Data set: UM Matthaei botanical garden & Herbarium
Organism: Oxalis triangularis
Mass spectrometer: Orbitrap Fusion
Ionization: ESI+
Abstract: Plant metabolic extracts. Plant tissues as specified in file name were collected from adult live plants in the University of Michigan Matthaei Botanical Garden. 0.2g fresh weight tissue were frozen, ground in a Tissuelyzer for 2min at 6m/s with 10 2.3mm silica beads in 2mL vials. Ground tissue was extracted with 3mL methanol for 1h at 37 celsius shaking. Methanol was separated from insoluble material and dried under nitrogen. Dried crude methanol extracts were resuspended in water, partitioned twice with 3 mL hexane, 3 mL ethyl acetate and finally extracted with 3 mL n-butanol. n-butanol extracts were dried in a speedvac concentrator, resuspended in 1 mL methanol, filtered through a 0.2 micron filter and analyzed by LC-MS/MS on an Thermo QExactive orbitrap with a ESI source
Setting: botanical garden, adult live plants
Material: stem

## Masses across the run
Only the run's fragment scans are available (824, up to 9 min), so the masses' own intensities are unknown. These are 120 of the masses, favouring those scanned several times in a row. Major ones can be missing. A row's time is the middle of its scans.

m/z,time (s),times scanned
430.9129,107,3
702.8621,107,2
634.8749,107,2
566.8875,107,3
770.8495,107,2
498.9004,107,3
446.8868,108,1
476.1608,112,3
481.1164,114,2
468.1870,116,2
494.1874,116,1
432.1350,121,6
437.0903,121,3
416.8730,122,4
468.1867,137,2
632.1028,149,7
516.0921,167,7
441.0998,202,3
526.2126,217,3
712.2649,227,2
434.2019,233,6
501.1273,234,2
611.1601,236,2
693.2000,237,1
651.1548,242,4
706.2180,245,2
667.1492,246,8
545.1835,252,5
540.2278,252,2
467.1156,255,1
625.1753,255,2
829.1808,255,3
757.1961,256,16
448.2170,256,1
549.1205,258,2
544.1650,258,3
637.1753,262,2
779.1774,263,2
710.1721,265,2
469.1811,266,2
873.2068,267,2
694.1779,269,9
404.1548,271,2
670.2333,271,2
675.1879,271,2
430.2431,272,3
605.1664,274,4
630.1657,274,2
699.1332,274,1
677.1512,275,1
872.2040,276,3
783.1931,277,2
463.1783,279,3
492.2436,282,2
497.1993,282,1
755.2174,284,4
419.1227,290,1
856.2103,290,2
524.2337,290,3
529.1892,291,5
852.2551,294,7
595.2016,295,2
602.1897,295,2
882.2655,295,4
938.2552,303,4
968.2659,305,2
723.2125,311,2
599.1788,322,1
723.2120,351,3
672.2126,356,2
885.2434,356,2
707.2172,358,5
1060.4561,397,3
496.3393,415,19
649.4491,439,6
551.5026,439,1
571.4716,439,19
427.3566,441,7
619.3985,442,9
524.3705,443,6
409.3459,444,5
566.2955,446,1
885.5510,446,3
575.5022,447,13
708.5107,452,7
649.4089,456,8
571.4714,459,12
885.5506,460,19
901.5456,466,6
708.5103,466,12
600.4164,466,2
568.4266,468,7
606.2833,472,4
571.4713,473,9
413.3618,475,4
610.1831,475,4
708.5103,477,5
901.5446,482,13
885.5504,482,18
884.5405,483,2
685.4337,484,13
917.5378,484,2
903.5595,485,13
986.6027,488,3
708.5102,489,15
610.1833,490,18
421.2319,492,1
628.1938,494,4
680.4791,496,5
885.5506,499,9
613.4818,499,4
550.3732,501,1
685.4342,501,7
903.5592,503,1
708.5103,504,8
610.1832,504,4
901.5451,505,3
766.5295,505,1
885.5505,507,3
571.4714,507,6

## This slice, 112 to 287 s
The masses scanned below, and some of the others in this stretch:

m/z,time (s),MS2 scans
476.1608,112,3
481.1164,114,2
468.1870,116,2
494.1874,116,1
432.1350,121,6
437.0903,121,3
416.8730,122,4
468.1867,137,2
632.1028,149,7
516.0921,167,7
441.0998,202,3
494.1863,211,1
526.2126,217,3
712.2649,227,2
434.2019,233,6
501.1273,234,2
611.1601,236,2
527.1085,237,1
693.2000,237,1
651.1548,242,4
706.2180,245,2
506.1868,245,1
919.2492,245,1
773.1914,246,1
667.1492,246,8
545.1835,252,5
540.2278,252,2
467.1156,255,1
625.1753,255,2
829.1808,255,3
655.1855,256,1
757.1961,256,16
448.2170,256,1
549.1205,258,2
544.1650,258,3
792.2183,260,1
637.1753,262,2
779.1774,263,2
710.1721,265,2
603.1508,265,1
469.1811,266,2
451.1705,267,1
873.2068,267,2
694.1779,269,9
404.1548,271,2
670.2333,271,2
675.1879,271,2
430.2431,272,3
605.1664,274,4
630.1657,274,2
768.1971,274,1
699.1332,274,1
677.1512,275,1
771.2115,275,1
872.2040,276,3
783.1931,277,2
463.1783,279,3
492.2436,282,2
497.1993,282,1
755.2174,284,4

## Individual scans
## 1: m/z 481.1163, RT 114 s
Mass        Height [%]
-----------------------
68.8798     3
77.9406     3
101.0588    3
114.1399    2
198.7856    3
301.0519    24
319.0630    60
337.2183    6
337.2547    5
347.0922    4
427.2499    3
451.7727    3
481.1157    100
Ion C16H26NaO15+, likely [M+Na]+ of C16H26O15; structure open. A better scan would help confirm this.
Fragment ions:
  301.0519: C10H14NaO9+
  319.0630: C10H16NaO10+
  481.1157: C16H26NaO15+ precursor

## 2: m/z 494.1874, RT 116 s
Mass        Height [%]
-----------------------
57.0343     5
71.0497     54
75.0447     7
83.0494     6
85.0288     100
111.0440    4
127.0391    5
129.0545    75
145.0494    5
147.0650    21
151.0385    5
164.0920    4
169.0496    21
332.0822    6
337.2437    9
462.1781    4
[M+NH4]+ of C20H28O13; a weak lead is COc1cc(C(=O)O)ccc1OC1OC(CO)C(O)C(O)C1OC1OC(C)C(O)C(O)C1O or something close to it. Class: Tannins.
Fragment ions:
  57.0343: C3H5O+
  71.0497: C4H7O+
  75.0447: C3H7O2+
  83.0494: C5H7O+
  85.0288: C4H5O2+
  111.0440: C6H7O2+
  127.0391: C6H7O3+
  129.0545: C6H9O3+
  145.0494: C6H9O4+
  147.0650: C6H11O4+
  151.0385: C8H7O3+
  164.0920: C6H14NO4+
  169.0496: C8H9O4+
  332.0822: C9H18NO12+

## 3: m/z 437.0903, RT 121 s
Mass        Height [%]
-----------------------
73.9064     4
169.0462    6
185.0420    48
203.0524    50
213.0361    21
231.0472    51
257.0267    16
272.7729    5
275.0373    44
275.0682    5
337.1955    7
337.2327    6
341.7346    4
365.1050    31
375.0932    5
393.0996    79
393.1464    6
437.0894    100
Ion C14H22NaO14+, likely [M+Na]+ of C14H22O14; structure open.
Fragment ions:
  185.0420: C6H10NaO5+
  203.0524: C6H12NaO6+
  213.0361: C7H10NaO6+
  231.0472: C7H12NaO7+
  257.0267: C8H10NaO8+
  275.0373: C8H12NaO9+
  365.1050: C12H22NaO11+ (C2O3 lost)
  393.0996: C13H22NaO12+ (CO2 lost)
  437.0894: C14H22NaO14+ precursor
Possible structures for C14H22O14 [M+Na]+ (probability):
  O=C(O)C(=O)OCC1OC(OC2(CO)OC(CO)C(O)C2O)C(O)C(O)C1O (in silico), p=0.07
  O=C(O)C(=O)OCC1(OC2OC(CO)C(O)C(O)C2O)OC(CO)C(O)C1O (in silico), p=0.03
  not listed, p=0.90

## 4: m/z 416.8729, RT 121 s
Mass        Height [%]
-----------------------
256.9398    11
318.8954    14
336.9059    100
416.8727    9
Likely inorganic or metal-containing ion.

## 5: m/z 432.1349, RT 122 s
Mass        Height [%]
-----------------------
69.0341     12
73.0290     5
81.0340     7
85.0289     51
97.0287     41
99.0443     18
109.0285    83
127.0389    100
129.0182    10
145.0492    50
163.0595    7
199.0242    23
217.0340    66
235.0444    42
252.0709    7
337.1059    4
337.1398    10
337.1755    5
Comes out with scan 3, and together they fit one molecule, C14H22O14, as [M+Na]+ there and [M+NH4]+ here. The ion is then C14H26NO14+.
Fragment ions:
  69.0341: C4H5O+
  73.0290: C3H5O2+
  81.0340: C5H5O+
  85.0289: C4H5O2+
  97.0287: C5H5O2+
  99.0443: C5H7O2+
  109.0285: C6H5O2+
  127.0389: C6H7O3+
  129.0182: C5H5O4+
  145.0492: C6H9O4+
  163.0595: C6H11O5+
  199.0242: C8H7O6+
  217.0340: C8H9O7+
  235.0444: C8H11O8+
  252.0709: C8H14NO8+

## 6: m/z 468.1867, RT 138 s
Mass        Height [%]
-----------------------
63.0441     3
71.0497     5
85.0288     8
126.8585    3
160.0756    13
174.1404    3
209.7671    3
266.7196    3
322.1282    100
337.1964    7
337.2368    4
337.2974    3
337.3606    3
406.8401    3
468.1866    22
Ion C22H30NO10+, likely [M+H]+ of C22H29NO10; structure open. Class: Quinolines and derivatives.
Fragment ions:
  71.0497: C4H7O+
  85.0288: C4H5O2+
  160.0756: C10H10NO+
  322.1282: C16H20NO6+
  468.1866: C22H30NO10+ precursor

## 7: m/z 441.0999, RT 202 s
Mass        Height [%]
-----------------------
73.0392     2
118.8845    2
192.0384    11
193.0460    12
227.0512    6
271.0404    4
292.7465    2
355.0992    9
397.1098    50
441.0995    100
Ion C17H22NaO12+, likely [M+Na]+ of C17H22O12; structure open. Class: Organooxygen compounds. This ion alone may not settle the call.
Fragment ions:
  355.0992: C14H20NaO9+ (C3H2O3 lost)
  397.1098: C16H22NaO10+ (CO2 lost)
  441.0995: C17H22NaO12+ precursor

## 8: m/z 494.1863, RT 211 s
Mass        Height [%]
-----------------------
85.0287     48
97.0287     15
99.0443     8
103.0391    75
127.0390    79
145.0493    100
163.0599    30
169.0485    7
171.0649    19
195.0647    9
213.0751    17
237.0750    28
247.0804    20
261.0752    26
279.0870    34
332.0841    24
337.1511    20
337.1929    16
Composition C20H32NO13+; not identified further.
Fragment ions:
  85.0287: C4H5O2+
  97.0287: C5H5O2+
  99.0443: C5H7O2+
  103.0391: C4H7O3+
  127.0390: C6H7O3+
  145.0493: C6H9O4+
  163.0599: C6H11O5+
  171.0649: C8H11O4+
  195.0647: C10H11O4+
  213.0751: C10H13O5+
  237.0750: C12H13O5+
  247.0804: C10H15O7+
  261.0752: C14H13O5+
  332.0841: C9H18NO12+
  337.1511: C14H25O9+

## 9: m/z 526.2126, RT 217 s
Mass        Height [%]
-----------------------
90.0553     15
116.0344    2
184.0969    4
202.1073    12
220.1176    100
Composition C21H36NO14+; not identified further.
Fragment ions:
  90.0553: C3H8NO2+
  202.1073: C9H16NO4+
  220.1176: C9H18NO5+

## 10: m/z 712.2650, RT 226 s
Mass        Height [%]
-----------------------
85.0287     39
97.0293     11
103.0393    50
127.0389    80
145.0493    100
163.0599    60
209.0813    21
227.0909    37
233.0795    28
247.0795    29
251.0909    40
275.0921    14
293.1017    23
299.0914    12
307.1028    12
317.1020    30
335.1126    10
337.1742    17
Ion C29H46NO19+, likely [M+NH4]+ of C29H42O19; structure open.
Fragment ions:
  85.0287: C4H5O2+
  97.0293: C5H5O2+
  103.0393: C4H7O3+
  127.0389: C6H7O3+
  145.0493: C6H9O4+
  163.0599: C6H11O5+
  209.0813: C11H13O4+
  227.0909: C11H15O5+
  251.0909: C13H15O5+
  275.0921: C15H15O5+
  293.1017: C15H17O6+
  299.0914: C17H15O5+
  307.1028: C12H19O9+
  317.1020: C17H17O6+
  335.1126: C17H19O7+

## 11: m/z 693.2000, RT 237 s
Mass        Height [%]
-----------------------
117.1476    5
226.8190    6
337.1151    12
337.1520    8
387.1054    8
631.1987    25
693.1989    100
Tentative composition C30H38NaO17+.
Fragment ions:
  337.1151: C13H21O10+
  387.1054: C18H20NaO8+
  631.1987: C29H36NaO14+ (CH2O3 lost)
  693.1989: C30H38NaO17+ precursor

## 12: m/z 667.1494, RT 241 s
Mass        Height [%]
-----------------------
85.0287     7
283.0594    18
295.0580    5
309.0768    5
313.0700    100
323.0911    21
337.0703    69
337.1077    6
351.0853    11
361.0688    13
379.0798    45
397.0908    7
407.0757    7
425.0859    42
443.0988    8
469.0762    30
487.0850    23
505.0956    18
Ion C29H31O18+, likely [M+H]+ of C29H30O18; structure open. Class: Flavonoids.
Fragment ions:
  85.0287: C4H5O2+
  283.0594: C16H11O5+
  309.0768: C18H13O5+
  313.0700: C17H13O6+
  323.0911: C19H15O5+
  337.0703: C19H13O6+
  337.1077: C20H17O5+
  351.0853: C20H15O6+
  379.0798: C21H15O7+
  397.0908: C21H17O8+
  407.0757: C22H15O8+
  425.0859: C22H17O9+
  443.0988: C22H19O10+
  469.0762: C23H17O11+
  487.0850: C23H19O12+
  505.0956: C23H21O13+

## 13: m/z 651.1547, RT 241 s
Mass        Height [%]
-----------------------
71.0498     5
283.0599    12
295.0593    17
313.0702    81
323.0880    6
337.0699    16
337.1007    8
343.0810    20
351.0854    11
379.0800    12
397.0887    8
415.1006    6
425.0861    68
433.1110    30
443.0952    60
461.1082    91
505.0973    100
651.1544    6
Ion C29H31O17+, likely [M+H]+ of C29H30O17; structure open. Class: Flavonoids.
Fragment ions:
  71.0498: C4H7O+
  283.0599: C16H11O5+
  295.0593: C17H11O5+
  313.0702: C17H13O6+
  337.0699: C19H13O6+
  343.0810: C18H15O7+
  351.0854: C20H15O6+
  379.0800: C21H15O7+
  415.1006: C21H19O9+
  425.0861: C22H17O9+
  461.1082: C22H21O11+
  505.0973: C23H21O13+
  651.1544: C29H31O17+ precursor

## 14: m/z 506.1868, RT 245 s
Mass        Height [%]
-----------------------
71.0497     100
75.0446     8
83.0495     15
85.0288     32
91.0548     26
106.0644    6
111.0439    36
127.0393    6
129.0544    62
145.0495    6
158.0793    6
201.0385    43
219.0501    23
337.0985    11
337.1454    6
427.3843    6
Ion C21H32NO13+, likely [M+NH4]+ of C21H28O13; structure open. Class: Organooxygen compounds.
Fragment ions:
  71.0497: C4H7O+
  75.0446: C3H7O2+
  83.0495: C5H7O+
  85.0288: C4H5O2+
  91.0548: C7H7+
  111.0439: C6H7O2+
  127.0393: C6H7O3+
  129.0544: C6H9O3+
  145.0495: C6H9O4+
  219.0501: C8H11O7+
  337.0985: C9H21O13+

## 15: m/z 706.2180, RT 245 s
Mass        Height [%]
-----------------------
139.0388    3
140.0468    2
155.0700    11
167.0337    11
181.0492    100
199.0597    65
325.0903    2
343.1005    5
Ion C29H40NO19+, likely [M+NH4]+ of C29H36O19; structure open. Class: Tannins.
Fragment ions:
  155.0700: C8H11O3+
  167.0337: C8H7O4+
  181.0492: C9H9O4+
  199.0597: C9H11O5+

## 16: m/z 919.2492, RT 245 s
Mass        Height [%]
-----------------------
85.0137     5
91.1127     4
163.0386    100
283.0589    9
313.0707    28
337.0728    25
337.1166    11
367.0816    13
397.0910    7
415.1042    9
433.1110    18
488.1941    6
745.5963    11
Composition C42H47O23+; not identified further.
Fragment ions:
  163.0386: C9H7O3+
  283.0589: C16H11O5+
  313.0707: C17H13O6+
  337.0728: C19H13O6+
  367.0816: C20H15O7+
  397.0910: C21H17O8+
  415.1042: C21H19O9+

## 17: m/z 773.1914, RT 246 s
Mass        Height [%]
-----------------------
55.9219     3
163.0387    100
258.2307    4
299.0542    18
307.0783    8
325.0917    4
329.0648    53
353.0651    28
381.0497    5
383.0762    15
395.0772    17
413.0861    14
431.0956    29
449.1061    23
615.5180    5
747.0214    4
Ion C36H37O19+, likely [M+H]+ of C36H36O19; structure open.
Fragment ions:
  163.0387: C9H7O3+
  299.0542: C16H11O6+
  329.0648: C17H13O7+
  353.0651: C19H13O7+
  383.0762: C20H15O8+
  395.0772: C21H15O8+
  413.0861: C21H17O9+
  431.0956: C21H19O10+
  449.1061: C21H21O11+
Possible structures for C36H36O19 [M+H]+ (probability):
  O=C(C=Cc1ccc(O)c(O)c1)OCC1OC(OC2C(c3c(O)cc4oc(-c5ccc(O)c(O)c5)cc(=O)c4c3O)OC(CO)C(O)C2O)C(O)C(O)C1O (in silico), p=0.14
  O=C(C=Cc1ccc(O)c(O)c1)OCC1OC(Oc2cc3oc(-c4ccc(O)c(O)c4)cc(=O)c3c(O)c2C2OC(CO)C(O)C(O)C2O)C(O)C(O)C1O (in silico), p=0.06
  not listed, p=0.80

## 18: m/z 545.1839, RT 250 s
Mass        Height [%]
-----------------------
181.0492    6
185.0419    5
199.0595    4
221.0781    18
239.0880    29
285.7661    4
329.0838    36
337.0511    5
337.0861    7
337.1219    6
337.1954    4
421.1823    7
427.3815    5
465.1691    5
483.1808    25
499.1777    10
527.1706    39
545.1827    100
Ion C22H34NaO14+, likely [M+Na]+ of C22H34O14; structure open.
Fragment ions:
  181.0492: C9H9O4+
  185.0419: C6H10NaO5+
  199.0595: C9H11O5+
  221.0781: C10H14NaO4+
  239.0880: C10H16NaO5+
  329.0838: C12H18NaO9+
  421.1823: C20H30NaO8+
  499.1777: C21H32NaO12+ (CH2O2 lost)
  545.1827: C22H34NaO14+ precursor

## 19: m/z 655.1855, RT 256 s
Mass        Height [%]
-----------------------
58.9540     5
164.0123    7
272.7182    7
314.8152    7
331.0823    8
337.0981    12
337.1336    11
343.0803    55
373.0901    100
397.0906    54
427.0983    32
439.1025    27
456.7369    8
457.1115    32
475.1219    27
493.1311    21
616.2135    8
Tentative composition C29H35O17+. A better scan would help confirm this.

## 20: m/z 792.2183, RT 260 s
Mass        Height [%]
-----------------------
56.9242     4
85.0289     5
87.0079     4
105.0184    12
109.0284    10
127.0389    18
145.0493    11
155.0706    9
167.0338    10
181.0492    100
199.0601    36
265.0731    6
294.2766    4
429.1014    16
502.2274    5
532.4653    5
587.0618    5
Small ions: 155.0706 C8H11O3+, 105.0184 C3H5O4+, 85.0289 C4H5O2+. No confident formula. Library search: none.

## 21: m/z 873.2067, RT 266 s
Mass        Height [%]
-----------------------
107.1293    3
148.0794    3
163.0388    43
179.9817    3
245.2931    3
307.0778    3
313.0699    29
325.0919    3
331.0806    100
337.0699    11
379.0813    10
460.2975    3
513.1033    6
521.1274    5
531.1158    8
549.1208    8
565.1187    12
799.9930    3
Tentative composition C40H41O22+.
Fragment ions:
  163.0388: C9H7O3+
  313.0699: C17H13O6+
  331.0806: C17H15O7+
  337.0699: C19H13O6+
  379.0813: C21H15O7+
  513.1033: C25H21O12+
  521.1274: C24H25O13+
  531.1158: C25H23O13+
  565.1187: C25H25O15+

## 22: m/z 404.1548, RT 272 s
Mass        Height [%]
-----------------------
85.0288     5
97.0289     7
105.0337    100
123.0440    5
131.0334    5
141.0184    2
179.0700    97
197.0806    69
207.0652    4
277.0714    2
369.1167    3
[M+NH4]+ of C17H22O10; a weak lead is COC1C(C(=O)O)OC(OCC(O)COC(=O)c2ccccc2)C(O)C1O or something close to it.
Fragment ions:
  85.0288: C4H5O2+
  97.0289: C5H5O2+
  105.0337: C7H5O+
  123.0440: C7H7O2+
  131.0334: C5H7O4+
  179.0700: C10H11O3+
  197.0806: C10H13O4+
  207.0652: C11H11O4+
Possible structures for C17H22O10 [M+NH4]+ (probability):
  COC1C(C(=O)O)OC(OCC(O)COC(=O)c2ccccc2)C(O)C1O, p=0.31
  COC(=O)C1OC(OCC(O)COC(=O)c2ccccc2)C(O)C(O)C1O (in silico), p=0.05
  not listed, p=0.64

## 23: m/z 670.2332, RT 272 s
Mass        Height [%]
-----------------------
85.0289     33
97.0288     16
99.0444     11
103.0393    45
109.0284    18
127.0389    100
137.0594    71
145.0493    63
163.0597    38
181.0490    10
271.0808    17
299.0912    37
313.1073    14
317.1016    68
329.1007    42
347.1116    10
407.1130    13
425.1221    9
Ion C30H40NO16+, likely [M+NH4]+ of C30H36O16; structure open.
Fragment ions:
  85.0289: C4H5O2+
  97.0288: C5H5O2+
  99.0444: C5H7O2+
  103.0393: C4H7O3+
  109.0284: C6H5O2+
  127.0389: C6H7O3+
  137.0594: C8H9O2+
  145.0493: C6H9O4+
  163.0597: C6H11O5+
  181.0490: C9H9O4+
  271.0808: C12H15O7+
  299.0912: C17H15O5+
  313.1073: C18H17O5+
  317.1016: C17H17O6+
  329.1007: C18H17O6+
  347.1116: C18H19O7+
Possible structures for C30H36O16 [M+NH4]+ (probability):
  COc1cc(C2Oc3c(OC)cc(C(=O)O)cc3C2CO)ccc1OC1OC(COC(=O)CC(C)(O)CC(=O)O)C(O)C(O)C1O (in silico), p=0.11
  not listed, p=0.89

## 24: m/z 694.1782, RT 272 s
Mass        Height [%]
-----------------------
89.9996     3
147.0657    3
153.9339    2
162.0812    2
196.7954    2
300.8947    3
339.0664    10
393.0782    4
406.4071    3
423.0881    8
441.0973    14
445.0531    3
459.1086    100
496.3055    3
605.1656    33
No confident formula. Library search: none.

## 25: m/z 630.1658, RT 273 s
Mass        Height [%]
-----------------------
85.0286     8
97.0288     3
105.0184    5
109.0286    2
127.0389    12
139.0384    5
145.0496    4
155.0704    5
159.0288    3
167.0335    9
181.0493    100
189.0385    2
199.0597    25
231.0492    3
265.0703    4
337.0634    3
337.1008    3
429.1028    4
Candidate ion formulas, none certain: C26H32NO17+, score 0.80. Top candidate: [M+NH4]+ of C26H28O17. If C26H32NO17+: peaks explained: 265.0703 C13H13O6+, 199.0597 C9H11O5+, 181.0493 C9H9O4+, 167.0335 C8H7O4+, 155.0704 C8H11O3+, 145.0496 C6H9O4+, 139.0384 C7H7O3+, 127.0389 C6H7O3+, 105.0184 C3H5O4+, 85.0286 C4H5O2+. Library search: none.

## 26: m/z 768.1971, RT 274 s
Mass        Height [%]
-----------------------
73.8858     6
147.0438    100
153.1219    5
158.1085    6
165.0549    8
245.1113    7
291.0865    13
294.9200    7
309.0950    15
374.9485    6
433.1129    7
Tentative composition C31H39NNaO20+. This ion alone may not settle the call.
Fragment ions:
  147.0438: C9H7O2+
  165.0549: C9H9O3+
  291.0865: C15H15O6+
  309.0950: C13H18NaO7+

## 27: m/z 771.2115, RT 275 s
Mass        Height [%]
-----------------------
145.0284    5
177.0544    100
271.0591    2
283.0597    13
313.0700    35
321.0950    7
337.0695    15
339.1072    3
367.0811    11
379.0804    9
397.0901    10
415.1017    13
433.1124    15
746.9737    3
Composition C37H39O18+; not identified further.
Fragment ions:
  145.0284: C9H5O2+
  177.0544: C10H9O3+
  283.0597: C16H11O5+
  313.0700: C17H13O6+
  337.0695: C19H13O6+
  367.0811: C20H15O7+
  379.0804: C21H15O7+
  397.0901: C21H17O8+
  415.1017: C21H19O9+
  433.1124: C21H21O10+

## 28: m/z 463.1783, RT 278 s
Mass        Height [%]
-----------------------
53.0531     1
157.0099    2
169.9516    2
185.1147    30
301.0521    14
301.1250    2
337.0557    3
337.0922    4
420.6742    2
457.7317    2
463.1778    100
Ion C18H32NaO12+, likely [M+Na]+ of C18H32O12; structure open.
Fragment ions:
  157.0099: C4H6NaO5+
  185.1147: C8H18NaO3+
  301.0521: C10H14NaO9+
  301.1250: C12H22NaO7+
  463.1778: C18H32NaO12+ precursor

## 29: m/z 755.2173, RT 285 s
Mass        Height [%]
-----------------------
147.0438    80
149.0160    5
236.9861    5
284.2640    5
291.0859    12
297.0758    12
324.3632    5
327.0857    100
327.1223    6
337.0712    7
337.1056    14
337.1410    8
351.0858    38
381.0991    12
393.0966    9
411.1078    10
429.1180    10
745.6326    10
Ion C37H39O17+, likely [M+H]+ of C37H38O17; structure open.
Fragment ions:
  147.0438: C9H7O2+
  291.0859: C15H15O6+
  297.0758: C17H13O5+
  327.0857: C18H15O6+
  327.1223: C19H19O5+
  337.0712: C19H13O6+
  337.1056: C20H17O5+
  351.0858: C20H15O6+
  381.0991: C21H17O7+
  393.0966: C22H17O7+
  411.1078: C22H19O8+
  429.1180: C22H21O9+
Possible structures for C37H38O17 [M+H]+ (probability):
  COc1cc2oc(-c3ccc(O)cc3)cc(=O)c2c(O)c1C1OC(CO)C(O)C(O)C1OC1OC(COC(=O)C=Cc2ccc(O)cc2)C(O)C(O)C1O, p=0.18
  not listed, p=0.82

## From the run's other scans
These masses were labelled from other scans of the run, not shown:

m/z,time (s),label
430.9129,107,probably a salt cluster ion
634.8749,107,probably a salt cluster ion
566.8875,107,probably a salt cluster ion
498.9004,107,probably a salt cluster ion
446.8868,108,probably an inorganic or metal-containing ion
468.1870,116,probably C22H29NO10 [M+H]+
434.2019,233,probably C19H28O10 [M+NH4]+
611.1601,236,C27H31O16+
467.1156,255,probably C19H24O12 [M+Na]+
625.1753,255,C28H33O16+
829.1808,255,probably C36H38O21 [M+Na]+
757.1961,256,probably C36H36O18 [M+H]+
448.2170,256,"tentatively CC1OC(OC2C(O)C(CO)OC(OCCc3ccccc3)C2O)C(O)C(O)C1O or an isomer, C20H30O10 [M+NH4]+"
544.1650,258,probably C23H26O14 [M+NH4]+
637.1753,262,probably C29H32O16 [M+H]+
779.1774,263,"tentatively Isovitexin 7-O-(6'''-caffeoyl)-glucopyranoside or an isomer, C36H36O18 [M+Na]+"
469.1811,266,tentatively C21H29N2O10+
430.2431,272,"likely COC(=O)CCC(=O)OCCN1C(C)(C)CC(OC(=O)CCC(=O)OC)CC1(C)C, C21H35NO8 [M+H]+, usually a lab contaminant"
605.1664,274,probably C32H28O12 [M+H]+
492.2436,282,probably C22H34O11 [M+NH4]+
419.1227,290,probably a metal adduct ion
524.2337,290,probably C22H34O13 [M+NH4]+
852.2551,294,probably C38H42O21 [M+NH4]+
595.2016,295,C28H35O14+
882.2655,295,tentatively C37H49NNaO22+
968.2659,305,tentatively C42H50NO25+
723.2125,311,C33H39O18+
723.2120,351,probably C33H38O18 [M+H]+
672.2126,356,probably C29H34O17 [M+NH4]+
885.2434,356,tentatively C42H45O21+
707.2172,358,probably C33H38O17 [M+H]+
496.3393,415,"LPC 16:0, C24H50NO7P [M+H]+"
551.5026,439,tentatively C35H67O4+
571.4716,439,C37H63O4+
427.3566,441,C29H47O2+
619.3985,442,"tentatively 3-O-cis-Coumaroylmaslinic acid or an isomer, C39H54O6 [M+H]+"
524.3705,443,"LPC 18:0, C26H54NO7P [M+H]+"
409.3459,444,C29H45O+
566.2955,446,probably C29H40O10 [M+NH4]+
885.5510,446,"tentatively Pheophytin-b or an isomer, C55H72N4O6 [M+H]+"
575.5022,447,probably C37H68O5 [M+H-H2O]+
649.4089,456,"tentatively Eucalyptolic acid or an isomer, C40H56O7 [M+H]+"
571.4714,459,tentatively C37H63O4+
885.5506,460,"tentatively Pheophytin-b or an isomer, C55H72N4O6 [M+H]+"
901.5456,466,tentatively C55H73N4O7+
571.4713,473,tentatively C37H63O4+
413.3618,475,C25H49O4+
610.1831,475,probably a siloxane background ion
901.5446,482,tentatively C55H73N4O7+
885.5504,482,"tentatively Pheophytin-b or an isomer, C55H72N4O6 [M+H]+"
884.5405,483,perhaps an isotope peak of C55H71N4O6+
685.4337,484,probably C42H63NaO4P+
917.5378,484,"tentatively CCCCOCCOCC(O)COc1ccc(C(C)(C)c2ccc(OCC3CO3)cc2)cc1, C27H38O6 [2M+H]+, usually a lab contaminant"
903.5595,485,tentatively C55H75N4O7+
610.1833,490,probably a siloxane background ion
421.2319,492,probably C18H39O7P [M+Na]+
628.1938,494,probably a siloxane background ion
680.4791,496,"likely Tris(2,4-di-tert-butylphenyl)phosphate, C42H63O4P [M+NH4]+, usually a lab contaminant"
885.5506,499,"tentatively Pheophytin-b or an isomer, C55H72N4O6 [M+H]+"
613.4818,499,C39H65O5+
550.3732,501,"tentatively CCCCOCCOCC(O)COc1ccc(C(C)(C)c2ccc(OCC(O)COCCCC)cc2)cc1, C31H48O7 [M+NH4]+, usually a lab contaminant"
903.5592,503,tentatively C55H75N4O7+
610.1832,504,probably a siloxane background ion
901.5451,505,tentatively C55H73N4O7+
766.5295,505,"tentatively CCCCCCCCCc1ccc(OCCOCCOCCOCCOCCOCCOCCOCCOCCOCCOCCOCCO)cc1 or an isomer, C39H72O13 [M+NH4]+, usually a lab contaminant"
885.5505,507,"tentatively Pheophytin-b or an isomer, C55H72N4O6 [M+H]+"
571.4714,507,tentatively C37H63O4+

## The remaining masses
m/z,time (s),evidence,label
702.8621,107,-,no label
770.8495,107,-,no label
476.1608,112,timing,probably [M+NH4]+ of the molecule that gives 481.1164 (C16H26O15)
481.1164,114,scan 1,probably C16H26O15 [M+Na]+
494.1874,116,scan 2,"tentatively COc1cc(C(=O)O)ccc1OC1OC(CO)C(O)C(O)C1OC1OC(C)C(O)C(O)C1O or an isomer, C20H28O13 [M+NH4]+"
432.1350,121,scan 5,probably C14H22O14 [M+NH4]+
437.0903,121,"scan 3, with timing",probably [M+Na]+ of the molecule that gives 432.1350 (C14H22O14)
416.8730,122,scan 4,probably an inorganic or metal-containing ion
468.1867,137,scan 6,probably C22H29NO10 [M+H]+
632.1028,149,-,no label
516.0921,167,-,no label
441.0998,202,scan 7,probably C17H22O12 [M+Na]+
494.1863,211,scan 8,C20H32NO13+
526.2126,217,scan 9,C21H36NO14+
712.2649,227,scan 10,probably C29H42O19 [M+NH4]+
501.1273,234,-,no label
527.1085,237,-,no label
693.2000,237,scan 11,tentatively C30H38NaO17+
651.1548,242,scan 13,probably C29H30O17 [M+H]+
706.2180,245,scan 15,probably C29H36O19 [M+NH4]+
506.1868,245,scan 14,probably C21H28O13 [M+NH4]+
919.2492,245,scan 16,C42H47O23+
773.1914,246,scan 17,probably C36H36O19 [M+H]+
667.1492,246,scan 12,probably C29H30O18 [M+H]+
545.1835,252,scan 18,probably C22H34O14 [M+Na]+
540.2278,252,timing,probably [M+NH4]+ of the molecule that gives 545.1835 (C22H34O14)
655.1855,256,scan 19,tentatively C29H35O17+
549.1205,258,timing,probably [M+Na]+ of the molecule that gives 544.1650 (C23H26O14)
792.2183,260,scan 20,no label
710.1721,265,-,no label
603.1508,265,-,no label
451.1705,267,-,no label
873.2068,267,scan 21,tentatively C40H41O22+
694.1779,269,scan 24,no label
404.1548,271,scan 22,"tentatively COC1C(C(=O)O)OC(OCC(O)COC(=O)c2ccccc2)C(O)C1O or an isomer, C17H22O10 [M+NH4]+"
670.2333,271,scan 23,probably C30H36O16 [M+NH4]+
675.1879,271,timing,probably [M+Na]+ of the molecule that gives 670.2333 (C30H36O16)
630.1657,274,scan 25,no label
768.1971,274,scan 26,tentatively C31H39NNaO20+
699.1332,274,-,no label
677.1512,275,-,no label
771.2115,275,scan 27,C37H39O18+
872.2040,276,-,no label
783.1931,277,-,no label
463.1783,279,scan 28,probably C18H32O12 [M+Na]+
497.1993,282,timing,probably [M+Na]+ of the molecule that gives 492.2436 (C22H34O11)
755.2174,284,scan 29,probably C37H38O17 [M+H]+
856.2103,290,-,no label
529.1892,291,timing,probably [M+Na]+ of the molecule that gives 524.2337 (C22H34O13)
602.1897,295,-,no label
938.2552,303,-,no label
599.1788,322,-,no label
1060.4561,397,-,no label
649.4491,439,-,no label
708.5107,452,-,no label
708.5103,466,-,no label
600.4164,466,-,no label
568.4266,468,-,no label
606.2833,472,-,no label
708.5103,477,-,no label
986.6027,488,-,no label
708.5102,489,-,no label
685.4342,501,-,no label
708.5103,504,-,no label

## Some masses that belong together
- At 114 s, 2 masses probably come from one molecule, C16H26O15: 481.1164 [M+Na]+ and 476.1608 [M+NH4]+.
- At 121 s, 2 masses probably come from one molecule, C14H22O14: 432.1350 [M+NH4]+ and 437.0903 [M+Na]+.
- At 252 s, 2 masses probably come from one molecule, C22H34O14: 545.1835 [M+Na]+ and 540.2278 [M+NH4]+.
- At 258 s, 2 masses probably come from one molecule, C23H26O14: 544.1650 [M+NH4]+ and 549.1205 [M+Na]+.
- At 271 s, 2 masses probably come from one molecule, C30H36O16: 670.2333 [M+NH4]+ and 675.1879 [M+Na]+.
- At 282 s, 2 masses probably come from one molecule, C22H34O11: 492.2436 [M+NH4]+ and 497.1993 [M+Na]+.
- At 290 s, 2 masses probably come from one molecule, C22H34O13: 524.2337 [M+NH4]+ and 529.1892 [M+Na]+.